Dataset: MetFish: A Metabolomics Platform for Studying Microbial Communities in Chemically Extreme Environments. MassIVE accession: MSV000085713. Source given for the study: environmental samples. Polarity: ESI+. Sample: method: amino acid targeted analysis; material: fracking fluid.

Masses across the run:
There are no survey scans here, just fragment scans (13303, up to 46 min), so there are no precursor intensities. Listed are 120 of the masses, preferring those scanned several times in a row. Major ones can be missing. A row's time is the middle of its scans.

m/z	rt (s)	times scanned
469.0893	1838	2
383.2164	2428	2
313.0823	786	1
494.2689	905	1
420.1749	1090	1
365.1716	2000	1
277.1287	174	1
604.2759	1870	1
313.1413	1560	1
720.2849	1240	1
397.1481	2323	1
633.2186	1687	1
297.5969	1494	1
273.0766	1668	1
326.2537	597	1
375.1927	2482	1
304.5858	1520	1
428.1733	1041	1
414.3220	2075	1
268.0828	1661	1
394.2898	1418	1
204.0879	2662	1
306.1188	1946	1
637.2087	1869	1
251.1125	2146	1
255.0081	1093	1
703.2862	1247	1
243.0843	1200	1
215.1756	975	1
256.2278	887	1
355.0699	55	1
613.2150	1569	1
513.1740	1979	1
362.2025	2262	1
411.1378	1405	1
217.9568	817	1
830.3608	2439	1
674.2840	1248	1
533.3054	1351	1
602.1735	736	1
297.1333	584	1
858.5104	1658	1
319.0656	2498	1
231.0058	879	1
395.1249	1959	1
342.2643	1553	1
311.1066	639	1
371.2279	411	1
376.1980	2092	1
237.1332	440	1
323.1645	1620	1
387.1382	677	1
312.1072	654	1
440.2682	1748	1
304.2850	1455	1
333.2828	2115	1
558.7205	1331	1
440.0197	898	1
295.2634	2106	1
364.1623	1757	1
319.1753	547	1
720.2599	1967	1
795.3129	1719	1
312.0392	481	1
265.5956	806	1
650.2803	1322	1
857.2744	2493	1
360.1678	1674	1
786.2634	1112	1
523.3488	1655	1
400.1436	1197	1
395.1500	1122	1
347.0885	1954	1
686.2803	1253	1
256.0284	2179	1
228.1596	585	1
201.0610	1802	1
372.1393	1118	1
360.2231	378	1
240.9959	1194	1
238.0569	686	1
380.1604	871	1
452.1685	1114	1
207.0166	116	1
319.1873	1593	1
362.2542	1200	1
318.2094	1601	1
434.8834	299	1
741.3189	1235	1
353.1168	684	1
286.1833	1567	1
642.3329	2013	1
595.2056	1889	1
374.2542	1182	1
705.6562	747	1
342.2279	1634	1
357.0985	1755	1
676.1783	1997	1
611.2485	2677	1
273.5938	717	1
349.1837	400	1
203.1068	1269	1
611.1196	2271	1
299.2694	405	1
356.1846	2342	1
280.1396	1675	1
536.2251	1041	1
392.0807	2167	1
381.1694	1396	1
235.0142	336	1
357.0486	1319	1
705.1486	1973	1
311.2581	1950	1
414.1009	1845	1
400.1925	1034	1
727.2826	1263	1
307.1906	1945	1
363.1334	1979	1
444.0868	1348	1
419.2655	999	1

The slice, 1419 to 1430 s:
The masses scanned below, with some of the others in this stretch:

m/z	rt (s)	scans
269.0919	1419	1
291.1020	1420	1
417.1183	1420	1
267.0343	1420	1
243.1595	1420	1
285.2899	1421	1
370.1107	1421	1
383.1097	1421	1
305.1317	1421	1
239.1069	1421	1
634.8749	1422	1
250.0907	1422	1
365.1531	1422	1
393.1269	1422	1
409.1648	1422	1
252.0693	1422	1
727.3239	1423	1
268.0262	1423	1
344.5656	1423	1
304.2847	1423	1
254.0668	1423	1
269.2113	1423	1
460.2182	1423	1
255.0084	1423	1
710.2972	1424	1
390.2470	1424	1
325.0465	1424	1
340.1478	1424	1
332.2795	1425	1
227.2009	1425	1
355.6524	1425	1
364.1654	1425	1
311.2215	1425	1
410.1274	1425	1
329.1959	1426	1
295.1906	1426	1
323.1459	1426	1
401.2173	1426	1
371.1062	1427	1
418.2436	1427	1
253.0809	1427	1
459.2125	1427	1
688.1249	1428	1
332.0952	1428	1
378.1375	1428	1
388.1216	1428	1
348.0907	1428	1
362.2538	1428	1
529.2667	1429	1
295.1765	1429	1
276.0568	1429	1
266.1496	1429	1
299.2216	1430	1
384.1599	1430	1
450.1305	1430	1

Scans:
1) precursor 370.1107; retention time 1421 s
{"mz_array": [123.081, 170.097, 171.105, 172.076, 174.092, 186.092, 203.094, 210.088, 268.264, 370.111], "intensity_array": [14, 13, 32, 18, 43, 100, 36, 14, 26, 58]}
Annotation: Tentative composition C18H21NNaO4S+. This ion alone may not settle the call. Estimated probability 0.74.
Peaks:
- 123.081 C8H11O+
- 172.076 C11H10NO+
- 186.092 C12H12NO+
- 203.094 C12H13NO2+•
- 370.111 precursor

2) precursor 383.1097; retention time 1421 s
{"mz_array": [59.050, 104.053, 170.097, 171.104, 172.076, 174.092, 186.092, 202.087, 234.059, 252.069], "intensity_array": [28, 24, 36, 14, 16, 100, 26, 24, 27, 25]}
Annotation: [M+H]+ of C17H22N2O4S2; best candidate, uncertain: CSCCC(NS(=O)(=O)c1cccc2c(N(C)C)cccc12)C(=O)O. Estimated probability 0.55.
Peaks:
- 59.050 C3H7O+
- 104.053 C4H10NS+
- 172.076 C11H10NO+
- 186.092 C12H12NO+
- 202.087 C12H12NO2+
- 234.059 C12H12NO2S+
- 252.069 C12H14NO3S+
Structure candidates for C17H22N2O4S2 [M+H]+, most likely first:
- 55% CSCCC(NS(=O)(=O)c1cccc2c(N(C)C)cccc12)C(=O)O
- 45% something else

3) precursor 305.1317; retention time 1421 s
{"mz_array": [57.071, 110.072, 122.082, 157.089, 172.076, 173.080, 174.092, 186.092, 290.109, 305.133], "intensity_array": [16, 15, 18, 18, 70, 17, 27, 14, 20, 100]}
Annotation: By mass alone: 122.082 C4H12NO3+, 57.071 C4H9+. Ranked ion formulas (unconfirmed): C16H21N2O2S+, score 0.38.

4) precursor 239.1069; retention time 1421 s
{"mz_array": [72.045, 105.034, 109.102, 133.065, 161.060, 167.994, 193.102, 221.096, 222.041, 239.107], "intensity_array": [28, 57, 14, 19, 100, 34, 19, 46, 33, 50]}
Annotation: Ion formula C16H15O2+; adduct and structure open. Estimated probability 1.00.
Peaks:
- 105.034 C7H5O+
- 133.065 C9H9O+
- 161.060 C10H9O2+ (loss of C6H6)
- 193.102 C15H13+ (loss of CH2O2)
- 221.096 C16H13O+ (loss of H2O)
- 239.107 precursor

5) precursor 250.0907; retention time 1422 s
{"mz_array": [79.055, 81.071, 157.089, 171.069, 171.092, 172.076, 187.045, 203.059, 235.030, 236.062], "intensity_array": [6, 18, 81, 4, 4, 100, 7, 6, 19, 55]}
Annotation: By mass alone: 81.071 C6H9+, 79.055 C6H7+.

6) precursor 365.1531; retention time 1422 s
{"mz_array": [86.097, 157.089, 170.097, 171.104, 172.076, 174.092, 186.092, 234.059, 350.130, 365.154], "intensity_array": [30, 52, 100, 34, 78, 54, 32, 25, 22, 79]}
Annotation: [M+H]+ of C18H24N2O4S; a weak lead is CC(C)CC(NS(=O)(=O)c1cccc2c(N(C)C)cccc12)C(=O)O or something close to it. Estimated probability 0.52.
Peaks:
- 86.097 C5H12N+
- 157.089 C11H11N+•
- 172.076 C11H10NO+
- 186.092 C12H12NO+
- 234.059 C12H12NO2S+
- 365.154 precursor
Structure candidates for C18H24N2O4S [M+H]+, most likely first:
- 34% CC(C)CC(NS(=O)(=O)c1cccc2c(N(C)C)cccc12)C(=O)O
- 14% CCC(C)C(NS(=O)(=O)c1cccc2c(N(C)C)cccc12)C(=O)O
- 52% something else

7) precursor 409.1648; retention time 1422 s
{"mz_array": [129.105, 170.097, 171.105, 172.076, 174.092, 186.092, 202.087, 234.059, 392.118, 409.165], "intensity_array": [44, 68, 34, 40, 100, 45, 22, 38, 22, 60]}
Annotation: Unassigned.

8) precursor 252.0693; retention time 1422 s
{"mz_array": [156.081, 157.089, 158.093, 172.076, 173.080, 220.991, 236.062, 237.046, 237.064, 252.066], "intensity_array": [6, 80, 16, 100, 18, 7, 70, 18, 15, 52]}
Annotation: C12H14NO3S+; most likely C12H13NO3S as [M+H]+. No structure assigned. Estimated probability 0.75.
Peaks:
- 156.081 C11H10N+ (loss of CH4O3S)
- 157.089 C11H11N+•
- 172.076 C11H10NO+ (loss of CH4O2S)
- 237.046 C11H11NO3S+•
Structure candidates for C12H13NO3S [M+H]+, most likely first:
- 46% Dansyl acid, CN(C)c1cccc2c(S(=O)(=O)O)cccc12
- 6% 5-(dimethylamino)-2-naphthalenesulfonic acid, CN(C)c1cccc2cc(S(=O)(=O)O)ccc12
- 48% something else

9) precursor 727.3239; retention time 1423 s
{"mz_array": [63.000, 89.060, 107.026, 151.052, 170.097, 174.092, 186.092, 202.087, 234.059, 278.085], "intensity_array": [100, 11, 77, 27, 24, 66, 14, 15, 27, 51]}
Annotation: By mass alone: 89.060 C4H9O2+.

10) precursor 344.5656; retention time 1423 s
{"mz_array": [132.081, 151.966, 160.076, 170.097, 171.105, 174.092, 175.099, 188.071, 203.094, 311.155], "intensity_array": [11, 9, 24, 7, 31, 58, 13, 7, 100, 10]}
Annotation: By mass alone: 132.081 C9H10N+.

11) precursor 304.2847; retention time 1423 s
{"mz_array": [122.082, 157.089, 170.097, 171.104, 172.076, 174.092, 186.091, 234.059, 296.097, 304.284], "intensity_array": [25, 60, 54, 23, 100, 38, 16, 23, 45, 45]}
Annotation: By mass alone: 122.082 C4H12NO3+.

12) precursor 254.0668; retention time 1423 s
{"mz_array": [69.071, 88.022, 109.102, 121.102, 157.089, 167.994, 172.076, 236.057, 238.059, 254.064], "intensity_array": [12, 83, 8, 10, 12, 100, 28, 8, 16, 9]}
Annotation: By mass alone: 69.071 C5H9+. Ranked ion formulas (unconfirmed): C12H16NOS2+, score 0.29.

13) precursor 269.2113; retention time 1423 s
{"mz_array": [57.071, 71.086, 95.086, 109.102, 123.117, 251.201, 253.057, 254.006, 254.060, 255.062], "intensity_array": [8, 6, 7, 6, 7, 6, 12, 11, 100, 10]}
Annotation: Tentative composition C16H29O3+.

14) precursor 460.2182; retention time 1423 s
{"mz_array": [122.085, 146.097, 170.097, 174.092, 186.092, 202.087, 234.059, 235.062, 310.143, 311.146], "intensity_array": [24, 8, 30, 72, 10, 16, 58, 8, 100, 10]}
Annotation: By mass alone: 146.097 C10H12N+.

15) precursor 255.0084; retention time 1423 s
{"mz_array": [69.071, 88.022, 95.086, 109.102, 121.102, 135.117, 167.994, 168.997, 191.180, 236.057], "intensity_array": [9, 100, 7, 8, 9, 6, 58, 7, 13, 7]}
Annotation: C10H11N2S3+; most likely C10H10N2S3 as [M+H]+. No structure assigned. Estimated probability 0.86. Class: Benzothiazoles.
Peaks:
- 88.022 C3H6NS+
- 167.994 C7H6NS2+ (loss of C3H5NS)
Structure candidates for C10H10N2S3 [M+H]+, most likely first:
- 26% 1,3-benzothiazol-2-yl N,N-dimethylcarbamodithioate, CN(C)C(=S)Sc1nc2ccccc2s1
- 3% c1ccc2sc(SC3NCCS3)nc2c1 (in silico)
- 71% something else

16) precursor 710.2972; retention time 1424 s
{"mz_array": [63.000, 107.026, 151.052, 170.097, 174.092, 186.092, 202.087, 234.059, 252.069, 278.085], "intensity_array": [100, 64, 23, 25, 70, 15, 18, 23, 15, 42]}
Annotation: Unknown.

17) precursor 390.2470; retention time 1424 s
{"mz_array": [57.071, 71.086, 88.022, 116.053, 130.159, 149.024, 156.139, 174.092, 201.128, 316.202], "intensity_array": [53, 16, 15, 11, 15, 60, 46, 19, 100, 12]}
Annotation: By mass alone: 130.159 C8H20N+, 71.086 C5H11+, 57.071 C4H9+.

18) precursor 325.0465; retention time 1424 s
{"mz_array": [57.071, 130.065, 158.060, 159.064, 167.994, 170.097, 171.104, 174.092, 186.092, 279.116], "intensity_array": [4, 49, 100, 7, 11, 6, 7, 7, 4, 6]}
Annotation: Tentative composition C17H13N2OS2+. Estimated probability 0.53.
Peaks:
- 130.065 C9H8N+
- 158.060 C10H8NO+
- 167.994 C7H6NS2+

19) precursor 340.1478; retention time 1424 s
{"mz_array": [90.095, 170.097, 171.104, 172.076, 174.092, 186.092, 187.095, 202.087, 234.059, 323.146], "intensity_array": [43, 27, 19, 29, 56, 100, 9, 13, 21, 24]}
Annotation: Unassigned.

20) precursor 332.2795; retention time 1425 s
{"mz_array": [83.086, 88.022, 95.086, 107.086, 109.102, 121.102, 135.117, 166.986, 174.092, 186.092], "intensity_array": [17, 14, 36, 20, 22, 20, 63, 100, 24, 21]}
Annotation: Tentative composition C18H38NO4+. This ion alone may not settle the call. Estimated probability 0.84.
Peaks:
- 83.086 C6H11+
- 95.086 C7H11+
- 107.086 C8H11+
- 109.102 C8H13+
- 121.102 C9H13+
- 135.117 C10H15+

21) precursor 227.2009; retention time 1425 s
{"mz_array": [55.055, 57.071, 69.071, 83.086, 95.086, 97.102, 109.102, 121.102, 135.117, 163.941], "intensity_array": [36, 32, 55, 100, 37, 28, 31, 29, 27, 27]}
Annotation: Ion formula C14H27O2+; adduct and structure open. Estimated probability 1.00.
Peaks:
- 55.055 C4H7+
- 57.071 C4H9+
- 69.071 C5H9+
- 83.086 C6H11+
- 95.086 C7H11+
- 97.102 C7H13+
- 109.102 C8H13+
- 121.102 C9H13+

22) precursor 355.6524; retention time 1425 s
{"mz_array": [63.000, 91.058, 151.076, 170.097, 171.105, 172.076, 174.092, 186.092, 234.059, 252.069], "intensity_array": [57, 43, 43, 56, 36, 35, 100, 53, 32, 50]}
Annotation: Not annotated.

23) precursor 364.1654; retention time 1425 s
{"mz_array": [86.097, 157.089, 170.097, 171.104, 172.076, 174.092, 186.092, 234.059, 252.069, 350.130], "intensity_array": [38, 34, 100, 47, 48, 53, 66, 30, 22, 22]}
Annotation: By mass alone: 86.097 C5H12N+. Often a marker: 86.097 (leucine or isoleucine immonium); isomers are possible.

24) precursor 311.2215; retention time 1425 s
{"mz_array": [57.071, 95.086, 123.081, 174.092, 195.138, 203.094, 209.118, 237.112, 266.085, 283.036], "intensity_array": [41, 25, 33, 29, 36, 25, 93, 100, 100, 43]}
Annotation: Tentative composition C18H31O4+.

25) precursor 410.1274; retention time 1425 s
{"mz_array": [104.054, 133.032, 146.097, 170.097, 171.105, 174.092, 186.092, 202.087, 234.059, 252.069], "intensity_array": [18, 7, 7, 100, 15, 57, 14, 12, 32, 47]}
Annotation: Ranked ion formulas (unconfirmed): C19H24NO7S+, score 0.89. Top candidate: [M+H]+ of C19H23NO7S. If C19H24NO7S+: assigned product ions: 252.069 C12H14NO3S+, 234.059 C12H12NO2S+, 202.087 C12H12NO2+, 186.092 C12H12NO+, 146.097 C10H12N+, 133.032 C5H9O2S+, 104.054 C4H10NS+.

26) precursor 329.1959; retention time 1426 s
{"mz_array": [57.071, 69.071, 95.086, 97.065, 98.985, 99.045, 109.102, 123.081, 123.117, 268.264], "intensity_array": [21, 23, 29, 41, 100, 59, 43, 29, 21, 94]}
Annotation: Tentative composition C17H29O6+. This spectrum alone may not be enough to confirm it. Estimated probability 0.62.
Peaks:
- 57.071 C4H9+
- 69.071 C5H9+
- 95.086 C7H11+
- 97.065 C6H9O+
- 99.045 C5H7O2+
- 109.102 C8H13+
- 123.081 C8H11O+
- 123.117 C9H15+

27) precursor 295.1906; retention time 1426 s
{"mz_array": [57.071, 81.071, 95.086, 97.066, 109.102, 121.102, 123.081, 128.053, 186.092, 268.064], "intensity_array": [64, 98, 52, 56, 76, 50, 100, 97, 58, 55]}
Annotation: C17H27O4+; most likely C17H26O4 as [M+H]+. No structure assigned. Estimated probability 0.83.
Peaks:
- 57.071 C4H9+
- 81.071 C6H9+
- 95.086 C7H11+
- 97.066 C6H9O+
- 109.102 C8H13+
- 121.102 C9H13+
- 123.081 C8H11O+

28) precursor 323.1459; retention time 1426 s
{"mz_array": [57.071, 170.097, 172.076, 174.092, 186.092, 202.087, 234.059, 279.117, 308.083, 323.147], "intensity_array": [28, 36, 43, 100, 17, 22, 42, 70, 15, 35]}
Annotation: By mass alone: 57.071 C4H9+.

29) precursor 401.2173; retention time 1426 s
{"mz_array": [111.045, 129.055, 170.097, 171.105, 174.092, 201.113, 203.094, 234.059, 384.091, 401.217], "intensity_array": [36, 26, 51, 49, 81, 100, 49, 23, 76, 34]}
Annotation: Tentative composition C20H33O8+. Much of the strong signal is not assigned to this ion.

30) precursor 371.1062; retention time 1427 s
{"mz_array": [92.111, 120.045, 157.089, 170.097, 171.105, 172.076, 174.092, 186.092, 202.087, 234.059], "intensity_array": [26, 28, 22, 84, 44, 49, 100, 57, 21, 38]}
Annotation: Tentative composition C19H19N2O4S+. Estimated probability 0.57.
Peaks:
- 120.045 C7H6NO+
- 157.089 C11H11N+•
- 172.076 C11H10NO+
- 186.092 C12H12NO+
- 202.087 C12H12NO2+
- 234.059 C12H12NO2S+

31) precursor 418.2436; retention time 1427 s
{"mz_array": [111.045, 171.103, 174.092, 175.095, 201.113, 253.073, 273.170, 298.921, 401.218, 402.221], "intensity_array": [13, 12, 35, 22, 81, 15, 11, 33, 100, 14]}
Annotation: Tentative composition C20H36NO8+. Estimated probability 0.72.
Peaks:
- 111.045 C6H7O2+
- 201.113 C10H17O4+
- 273.170 C14H25O5+
- 401.218 C20H33O8+ (loss of NH3)

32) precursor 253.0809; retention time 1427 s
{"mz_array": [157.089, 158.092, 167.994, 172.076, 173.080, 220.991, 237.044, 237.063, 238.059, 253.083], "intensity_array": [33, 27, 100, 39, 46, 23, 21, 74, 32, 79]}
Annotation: No annotation.

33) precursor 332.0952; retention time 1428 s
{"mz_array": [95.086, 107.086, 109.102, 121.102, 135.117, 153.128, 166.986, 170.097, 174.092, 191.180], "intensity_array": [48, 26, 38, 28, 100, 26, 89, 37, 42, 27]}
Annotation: Ion formula C17H18NO4S+; adduct and structure open. This ion alone may not settle the call. Estimated probability 0.95.
Peaks:
- 95.086 C7H11+
- 107.086 C8H11+
- 109.102 C8H13+
- 121.102 C9H13+

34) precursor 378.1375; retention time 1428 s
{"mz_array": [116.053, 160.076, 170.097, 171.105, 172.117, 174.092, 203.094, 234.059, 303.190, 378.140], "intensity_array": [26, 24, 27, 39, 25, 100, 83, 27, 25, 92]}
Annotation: Ranked ion formulas (unconfirmed): C19H24NO5S+, score 0.80. Top candidate: [M+H]+ of C19H23NO5S. If C19H24NO5S+: fragment formulas: 234.059 C12H12NO2S+, 172.117 C9H18NS+, 160.076 C10H10NO+, 116.053 C5H10NS+.

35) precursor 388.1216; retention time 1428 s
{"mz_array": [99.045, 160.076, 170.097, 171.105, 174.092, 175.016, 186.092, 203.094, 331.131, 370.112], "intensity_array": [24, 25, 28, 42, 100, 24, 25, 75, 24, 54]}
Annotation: Tentative composition C20H22NO5S+. Estimated probability 0.57.
Peaks:
- 99.045 C5H7O2+
- 160.076 C10H10NO+
- 186.092 C12H12NO+
- 203.094 C12H13NO2+•
- 370.112 C20H20NO4S+ (loss of H2O)
Structure candidates for C20H21NO5S [M+H]+, most likely first:
- 20% COc1ccc2c(c1)c(CCC=O)cn2S(=O)(=O)c1ccc(OC)c(C)c1
- 80% something else

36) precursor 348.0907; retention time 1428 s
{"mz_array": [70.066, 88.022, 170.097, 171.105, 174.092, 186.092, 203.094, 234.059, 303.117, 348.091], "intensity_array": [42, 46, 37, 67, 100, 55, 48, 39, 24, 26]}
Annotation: Ranked ion formulas (unconfirmed): C17H18NO5S+, score 0.89. Top candidate: [M+H]+ of C17H17NO5S. If C17H18NO5S+: fragments: 234.059 C12H12NO2S+, 186.092 C12H12NO+, 88.022 C3H6NS+, 70.066 C4H8N+.

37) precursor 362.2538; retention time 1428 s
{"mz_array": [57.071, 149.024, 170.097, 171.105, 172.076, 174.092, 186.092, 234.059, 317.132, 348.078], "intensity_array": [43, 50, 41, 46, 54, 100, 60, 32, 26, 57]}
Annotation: By mass alone: 57.071 C4H9+.

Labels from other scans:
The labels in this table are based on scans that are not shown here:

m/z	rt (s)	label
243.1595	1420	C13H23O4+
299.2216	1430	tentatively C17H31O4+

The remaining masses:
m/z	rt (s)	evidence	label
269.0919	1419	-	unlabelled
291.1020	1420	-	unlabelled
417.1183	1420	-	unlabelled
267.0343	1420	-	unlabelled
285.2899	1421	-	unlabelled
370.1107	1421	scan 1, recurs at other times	tentatively C18H21NNaO4S+ (perhaps background, or a peak's tail)
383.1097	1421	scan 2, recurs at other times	tentatively CSCCC(NS(=O)(=O)c1cccc2c(N(C)C)cccc12)C(=O)O, C17H22N2O4S2 [M+H]+ (perhaps background, or a peak's tail)
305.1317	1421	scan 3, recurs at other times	unlabelled (perhaps background, or a peak's tail)
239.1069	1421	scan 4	C16H15O2+
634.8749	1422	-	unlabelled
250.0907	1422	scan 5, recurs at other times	unlabelled (perhaps background, or a peak's tail)
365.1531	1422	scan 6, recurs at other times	tentatively CC(C)CC(NS(=O)(=O)c1cccc2c(N(C)C)cccc12)C(=O)O or an isomer, C18H24N2O4S [M+H]+ (perhaps background, or a peak's tail)
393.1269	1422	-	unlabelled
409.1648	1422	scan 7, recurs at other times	unlabelled (perhaps background, or a peak's tail)
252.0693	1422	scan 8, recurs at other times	probably C12H13NO3S [M+H]+ (perhaps background, or a peak's tail)
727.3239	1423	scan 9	unlabelled
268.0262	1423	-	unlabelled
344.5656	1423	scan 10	unlabelled
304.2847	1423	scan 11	unlabelled
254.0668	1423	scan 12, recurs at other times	unlabelled (perhaps background, or a peak's tail)
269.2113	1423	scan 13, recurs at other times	tentatively C16H29O3+ (perhaps background, or a peak's tail)
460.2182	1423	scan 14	unlabelled
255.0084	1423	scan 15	probably C10H10N2S3 [M+H]+
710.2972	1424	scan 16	unlabelled
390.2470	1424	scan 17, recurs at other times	unlabelled (perhaps background, or a peak's tail)
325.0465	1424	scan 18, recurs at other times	tentatively C17H13N2OS2+ (perhaps background, or a peak's tail)
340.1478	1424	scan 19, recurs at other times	unlabelled (perhaps background, or a peak's tail)
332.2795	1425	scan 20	tentatively C18H38NO4+
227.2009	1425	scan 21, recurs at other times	C14H27O2+ (perhaps background, or a peak's tail)
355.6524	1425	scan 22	unlabelled
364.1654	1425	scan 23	unlabelled
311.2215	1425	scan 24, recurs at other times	tentatively C18H31O4+ (perhaps background, or a peak's tail)
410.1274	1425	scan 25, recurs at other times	unlabelled (perhaps background, or a peak's tail)
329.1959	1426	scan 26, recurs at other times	tentatively C17H29O6+ (perhaps background, or a peak's tail)
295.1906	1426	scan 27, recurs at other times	probably C17H26O4 [M+H]+ (perhaps background, or a peak's tail)
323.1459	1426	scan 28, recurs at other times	unlabelled (perhaps background, or a peak's tail)
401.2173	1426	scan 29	tentatively C20H33O8+ (the spectrum may be mixed)
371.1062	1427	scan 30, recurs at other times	tentatively C19H19N2O4S+ (perhaps background, or a peak's tail)
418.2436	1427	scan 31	tentatively C20H36NO8+
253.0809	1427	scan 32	unlabelled
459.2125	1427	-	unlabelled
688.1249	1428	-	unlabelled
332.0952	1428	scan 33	probably C17H18NO4S+
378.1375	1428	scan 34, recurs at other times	unlabelled (perhaps background, or a peak's tail)
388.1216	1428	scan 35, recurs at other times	tentatively C20H22NO5S+ (perhaps background, or a peak's tail)
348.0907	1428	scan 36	unlabelled
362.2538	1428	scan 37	unlabelled
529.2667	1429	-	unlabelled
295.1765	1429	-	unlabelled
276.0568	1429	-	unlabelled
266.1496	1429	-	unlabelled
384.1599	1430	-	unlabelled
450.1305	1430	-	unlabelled